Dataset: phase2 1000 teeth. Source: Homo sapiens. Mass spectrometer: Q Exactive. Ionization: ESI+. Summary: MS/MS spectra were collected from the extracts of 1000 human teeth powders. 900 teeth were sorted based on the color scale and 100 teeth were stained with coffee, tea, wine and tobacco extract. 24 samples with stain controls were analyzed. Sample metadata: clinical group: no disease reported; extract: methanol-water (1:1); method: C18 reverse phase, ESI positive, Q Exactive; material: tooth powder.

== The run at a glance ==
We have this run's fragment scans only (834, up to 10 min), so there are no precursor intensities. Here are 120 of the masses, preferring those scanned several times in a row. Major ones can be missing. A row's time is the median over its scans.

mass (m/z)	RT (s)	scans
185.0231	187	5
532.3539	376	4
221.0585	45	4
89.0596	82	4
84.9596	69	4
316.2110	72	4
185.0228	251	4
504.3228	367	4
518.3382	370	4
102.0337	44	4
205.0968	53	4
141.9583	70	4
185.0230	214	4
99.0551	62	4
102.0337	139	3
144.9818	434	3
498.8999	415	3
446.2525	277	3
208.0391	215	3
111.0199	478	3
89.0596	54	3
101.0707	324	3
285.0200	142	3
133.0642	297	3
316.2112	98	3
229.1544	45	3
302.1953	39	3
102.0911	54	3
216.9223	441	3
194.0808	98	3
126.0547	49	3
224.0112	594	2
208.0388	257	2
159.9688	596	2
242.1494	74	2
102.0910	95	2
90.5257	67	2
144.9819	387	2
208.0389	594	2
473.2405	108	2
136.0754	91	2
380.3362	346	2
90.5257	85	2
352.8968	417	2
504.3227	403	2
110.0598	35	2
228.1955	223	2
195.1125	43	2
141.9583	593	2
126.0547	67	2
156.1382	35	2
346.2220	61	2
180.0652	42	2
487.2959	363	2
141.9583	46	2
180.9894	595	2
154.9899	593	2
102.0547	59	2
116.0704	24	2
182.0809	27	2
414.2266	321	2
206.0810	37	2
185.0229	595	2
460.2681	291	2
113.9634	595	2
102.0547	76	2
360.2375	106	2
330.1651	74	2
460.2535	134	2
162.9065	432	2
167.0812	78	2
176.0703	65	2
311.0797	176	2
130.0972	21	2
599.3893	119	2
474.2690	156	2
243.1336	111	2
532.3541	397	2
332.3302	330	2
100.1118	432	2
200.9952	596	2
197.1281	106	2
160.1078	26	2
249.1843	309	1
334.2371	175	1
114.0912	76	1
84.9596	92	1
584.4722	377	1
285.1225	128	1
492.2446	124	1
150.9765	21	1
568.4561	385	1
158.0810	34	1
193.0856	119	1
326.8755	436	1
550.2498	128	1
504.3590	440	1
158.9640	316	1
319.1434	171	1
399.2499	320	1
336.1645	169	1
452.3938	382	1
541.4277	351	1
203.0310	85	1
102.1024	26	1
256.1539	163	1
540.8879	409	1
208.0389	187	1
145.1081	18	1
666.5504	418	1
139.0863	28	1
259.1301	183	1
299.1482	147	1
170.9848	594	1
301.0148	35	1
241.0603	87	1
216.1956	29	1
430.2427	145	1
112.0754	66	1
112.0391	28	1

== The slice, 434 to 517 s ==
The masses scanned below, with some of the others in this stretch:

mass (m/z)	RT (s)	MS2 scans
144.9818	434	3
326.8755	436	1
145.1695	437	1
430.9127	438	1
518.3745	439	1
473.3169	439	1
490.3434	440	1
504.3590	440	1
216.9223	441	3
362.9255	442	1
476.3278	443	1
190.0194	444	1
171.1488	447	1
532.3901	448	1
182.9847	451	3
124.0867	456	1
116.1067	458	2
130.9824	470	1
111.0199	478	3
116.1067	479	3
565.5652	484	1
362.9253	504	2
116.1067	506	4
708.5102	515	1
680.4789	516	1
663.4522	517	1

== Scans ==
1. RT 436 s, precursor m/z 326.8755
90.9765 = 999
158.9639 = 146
Reads as inorganic or metal-containing ion.

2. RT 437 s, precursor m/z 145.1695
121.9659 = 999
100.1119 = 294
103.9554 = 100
Ion formula probably C8H21N2+. Much of the strong signal is not assigned to this ion.

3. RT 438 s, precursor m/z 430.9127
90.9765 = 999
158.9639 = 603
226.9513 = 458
Reads as salt cluster ion.

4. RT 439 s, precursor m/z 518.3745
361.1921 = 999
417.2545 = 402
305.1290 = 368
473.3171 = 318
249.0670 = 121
Losses from the precursor: C2H7N to 473.3171. Ranked ion formulas (unconfirmed): C31H53NO3P+ 0.22.

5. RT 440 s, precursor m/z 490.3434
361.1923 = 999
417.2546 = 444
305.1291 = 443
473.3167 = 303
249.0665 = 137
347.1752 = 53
Ion formula probably C29H49NO3P+. Class: Benzene and substituted derivatives.
Peaks: 473.3167 = C29H46O3P+ loss of NH3; 417.2546 = C25H38O3P+ loss of C4H11N; 361.1923 = C21H30O3P+; 347.1752 = C20H28O3P+; 305.1291 = C17H22O3P+; 249.0665 = C13H14O3P+

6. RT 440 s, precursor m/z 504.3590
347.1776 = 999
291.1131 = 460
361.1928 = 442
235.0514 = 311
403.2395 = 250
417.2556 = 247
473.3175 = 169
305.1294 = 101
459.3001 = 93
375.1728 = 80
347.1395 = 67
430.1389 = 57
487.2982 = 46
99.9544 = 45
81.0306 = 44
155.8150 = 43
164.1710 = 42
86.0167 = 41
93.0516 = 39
Tentatively bis(2,4-ditert-butylphenyl) ethyl phosphite, CCOP(Oc1ccc(C(C)(C)C)cc1C(C)(C)C)Oc1ccc(C(C)(C)C)cc1C(C)(C)C (C30H47O3P, [M+NH4]+).
Peaks: 473.3175 = C29H46O3P+ loss of CH5N; 459.3001 = C28H44O3P+ loss of C2H7N; 417.2556 = C25H38O3P+ loss of C5H13N; 403.2395 = C24H36O3P+; 361.1928 = C21H30O3P+; 347.1776 = C20H28O3P+; 305.1294 = C17H22O3P+; 291.1131 = C16H20O3P+; 235.0514 = C12H12O3P+
Candidates for C30H47O3P [M+NH4]+, with the chance of each: bis(2,4-ditert-butylphenyl) ethyl phosphite, CCOP(Oc1ccc(C(C)(C)C)cc1C(C)(C)C)Oc1ccc(C(C)(C)C)cc1C(C)(C)C (58%); none of these (42%)

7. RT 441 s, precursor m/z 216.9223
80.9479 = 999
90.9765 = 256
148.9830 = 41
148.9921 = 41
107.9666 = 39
Reads as salt cluster ion (C2H2O4ClNa4+).

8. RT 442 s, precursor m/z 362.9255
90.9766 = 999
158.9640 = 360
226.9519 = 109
Reads as salt cluster ion.

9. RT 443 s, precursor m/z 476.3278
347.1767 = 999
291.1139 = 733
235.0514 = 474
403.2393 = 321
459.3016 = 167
Tentatively bis(2,4-ditert-butylphenyl) hydrogen phosphite, CC(C)(C)c1ccc(OP(O)Oc2ccc(C(C)(C)C)cc2C(C)(C)C)c(C(C)(C)C)c1 (C28H43O3P, [M+NH4]+). Class: Benzene and substituted derivatives.
Peaks: 459.3016 = C28H44O3P+ loss of NH3; 403.2393 = C24H36O3P+ loss of C4H11N; 347.1767 = C20H28O3P+; 291.1139 = C16H20O3P+; 235.0514 = C12H12O3P+
Candidates for C28H43O3P [M+NH4]+, with the chance of each: bis(2,4-ditert-butylphenyl) hydrogen phosphite, CC(C)(C)c1ccc(OP(O)Oc2ccc(C(C)(C)C)cc2C(C)(C)C)c(C(C)(C)C)c1 (57%); none of these (43%)

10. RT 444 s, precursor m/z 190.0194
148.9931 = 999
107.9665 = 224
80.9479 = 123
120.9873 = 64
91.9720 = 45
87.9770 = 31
Ranked ion formulas (unconfirmed): C6H9ClN3S+ 0.62. If C6H9ClN3S+: assigned ions: 148.9931 C4H6ClN2S+, 120.9873 C4H6ClS+, 107.9665 C2H3ClNS+.

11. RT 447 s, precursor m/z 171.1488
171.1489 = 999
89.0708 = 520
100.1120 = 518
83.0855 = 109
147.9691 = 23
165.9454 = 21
C9H19N2O+; most likely C9H18N2O as [M+H]+. No structure assigned.
Peaks: 171.1489 = precursor; 100.1120 = C6H14N+ loss of C3H5NO; 89.0708 = C3H9N2O+ loss of C6H10; 83.0855 = C6H11+ loss of C3H8N2O
Candidates for C9H18N2O [M+H]+, with the chance of each: 1-Cyclohexyl-3-ethylurea, CCNC(=O)NC1CCCCC1 (24%); 2-amino-N-cyclohexylpropanamide, CC(N)C(=O)NC1CCCCC1 (7%); none of these (69%)

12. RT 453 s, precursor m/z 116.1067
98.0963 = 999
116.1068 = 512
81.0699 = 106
Ion formula C6H14NO+; adduct and structure open.
Peaks: 116.1068 = precursor; 98.0963 = C6H12N+ loss of H2O; 81.0699 = C6H9+ loss of H2O + NH3

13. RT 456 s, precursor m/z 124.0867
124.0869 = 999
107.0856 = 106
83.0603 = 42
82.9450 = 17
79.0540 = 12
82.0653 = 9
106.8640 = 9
Ion formula C6H10N3+; adduct and structure open.

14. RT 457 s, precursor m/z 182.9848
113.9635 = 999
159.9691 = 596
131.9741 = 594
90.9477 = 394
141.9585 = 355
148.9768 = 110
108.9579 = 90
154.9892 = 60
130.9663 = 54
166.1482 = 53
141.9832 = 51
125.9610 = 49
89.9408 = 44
Reads as inorganic or metal-containing ion.

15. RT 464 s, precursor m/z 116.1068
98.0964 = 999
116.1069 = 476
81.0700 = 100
Ion formula C6H14NO+; adduct and structure open.
Peaks: 116.1069 = precursor; 98.0964 = C6H12N+ loss of H2O; 81.0700 = C6H9+ loss of H2O + NH3

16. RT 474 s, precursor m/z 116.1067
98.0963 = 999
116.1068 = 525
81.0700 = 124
Ion formula C6H14NO+; adduct and structure open.
Peaks: 116.1068 = precursor; 98.0963 = C6H12N+ loss of H2O; 81.0700 = C6H9+ loss of H2O + NH3

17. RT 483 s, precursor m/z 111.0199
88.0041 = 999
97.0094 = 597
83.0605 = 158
Ion formula probably C2H8O3P+. This scan alone may not settle the call.

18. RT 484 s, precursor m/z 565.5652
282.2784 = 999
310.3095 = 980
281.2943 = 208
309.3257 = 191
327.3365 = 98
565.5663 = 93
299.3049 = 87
Likely N-[2-(hexadecanoylamino)ethyl]octadecanamide, CCCCCCCCCCCCCCCCCC(=O)NCCNC(=O)CCCCCCCCCCCCCCC or a close isomer (C36H72N2O2, [M+H]+). Class: Fatty Acyls.
Peaks: 565.5663 = precursor; 327.3365 = C20H43N2O+; 310.3095 = C20H40NO+; 309.3257 = C20H41N2+; 299.3049 = C18H39N2O+; 282.2784 = C18H36NO+; 281.2943 = C18H37N2+

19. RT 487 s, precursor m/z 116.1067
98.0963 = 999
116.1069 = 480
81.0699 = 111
Ion formula C6H14NO+; adduct and structure open.
Peaks: 116.1069 = precursor; 98.0963 = C6H12N+ loss of H2O; 81.0699 = C6H9+ loss of H2O + NH3

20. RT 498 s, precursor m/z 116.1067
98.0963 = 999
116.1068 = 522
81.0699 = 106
Ion formula C6H14NO+; adduct and structure open.
Peaks: 116.1068 = precursor; 98.0963 = C6H12N+ loss of H2O; 81.0699 = C6H9+ loss of H2O + NH3

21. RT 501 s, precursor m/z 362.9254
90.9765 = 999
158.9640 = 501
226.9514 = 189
Reads as salt cluster ion.

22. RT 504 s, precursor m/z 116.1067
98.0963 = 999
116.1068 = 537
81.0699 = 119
Ion formula C6H14NO+; adduct and structure open.
Peaks: 116.1068 = precursor; 98.0963 = C6H12N+ loss of H2O; 81.0699 = C6H9+ loss of H2O + NH3

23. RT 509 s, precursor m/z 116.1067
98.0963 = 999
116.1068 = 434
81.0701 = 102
Ion formula C6H14NO+; adduct and structure open.
Peaks: 116.1068 = precursor; 98.0963 = C6H12N+ loss of H2O; 81.0701 = C6H9+ loss of H2O + NH3

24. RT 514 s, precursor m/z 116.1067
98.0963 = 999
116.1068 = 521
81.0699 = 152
Ion formula C6H14NO+; adduct and structure open.
Peaks: 116.1068 = precursor; 98.0963 = C6H12N+ loss of H2O; 81.0699 = C6H9+ loss of H2O + NH3

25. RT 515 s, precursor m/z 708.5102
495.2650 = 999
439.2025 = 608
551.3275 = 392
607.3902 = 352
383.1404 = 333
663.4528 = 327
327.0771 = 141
Ion formula probably C45H71ClNO3+. This scan alone may not settle the call.
Peaks: 663.4528 = C43H64ClO3+ loss of C2H7N; 607.3902 = C39H56ClO3+; 551.3275 = C35H48ClO3+; 495.2650 = C31H40ClO3+; 439.2025 = C27H32ClO3+; 383.1404 = C23H24ClO3+; 327.0771 = C19H16ClO3+

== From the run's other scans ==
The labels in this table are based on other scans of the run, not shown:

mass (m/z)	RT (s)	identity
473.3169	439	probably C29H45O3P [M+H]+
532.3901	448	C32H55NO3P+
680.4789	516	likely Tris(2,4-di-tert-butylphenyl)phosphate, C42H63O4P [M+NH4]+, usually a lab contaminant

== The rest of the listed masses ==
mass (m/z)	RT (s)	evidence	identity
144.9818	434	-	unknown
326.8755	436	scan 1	probably an inorganic or metal-containing ion
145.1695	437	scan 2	tentatively C8H21N2+ (the spectrum may be mixed)
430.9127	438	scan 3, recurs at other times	probably a salt cluster ion (perhaps background, or a peak's tail)
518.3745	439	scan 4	unknown
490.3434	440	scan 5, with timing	probably [M+NH4]+ of the molecule that gives 473.3169 (C29H45O3P)
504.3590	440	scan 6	tentatively bis(2,4-ditert-butylphenyl) ethyl phosphite, C30H47O3P [M+NH4]+, usually a lab contaminant
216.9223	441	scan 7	probably a salt cluster ion
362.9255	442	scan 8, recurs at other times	probably a salt cluster ion (perhaps background, or a peak's tail)
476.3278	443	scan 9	tentatively bis(2,4-ditert-butylphenyl) hydrogen phosphite, C28H43O3P [M+NH4]+, usually a lab contaminant
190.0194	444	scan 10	unknown
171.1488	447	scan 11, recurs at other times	probably C9H18N2O [M+H]+ (perhaps background, or a peak's tail)
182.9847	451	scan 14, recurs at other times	probably an inorganic or metal-containing ion (perhaps background, or a peak's tail)
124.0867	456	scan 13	probably C6H10N3+
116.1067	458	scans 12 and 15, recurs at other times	C6H14NO+ (perhaps background, or a peak's tail)
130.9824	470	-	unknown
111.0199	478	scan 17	tentatively C2H8O3P+
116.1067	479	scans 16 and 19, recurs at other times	C6H14NO+ (perhaps background, or a peak's tail)
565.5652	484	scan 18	likely N-[2-(hexadecanoylamino)ethyl]octadecanamide or an isomer, C36H72N2O2 [M+H]+, usually a lab contaminant
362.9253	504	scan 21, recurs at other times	probably a salt cluster ion (perhaps background, or a peak's tail)
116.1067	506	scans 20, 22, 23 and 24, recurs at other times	C6H14NO+ (perhaps background, or a peak's tail)
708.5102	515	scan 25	tentatively C45H71ClNO3+
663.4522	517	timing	probably [M+H]+ of the molecule that gives 680.4789 (likely Tris(2,4-di-tert-butylphenyl)phosphate), usually a lab contaminant

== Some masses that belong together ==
- At 439 s, 2 masses probably come from one molecule, C29H45O3P: 473.3169 [M+H]+ and 490.3434 [M+NH4]+.
- At 516 s, 2 masses probably come from one molecule, likely Tris(2,4-di-tert-butylphenyl)phosphate (C42H63O4P), usually a lab contaminant: 680.4789 [M+NH4]+ and 663.4522 [M+H]+.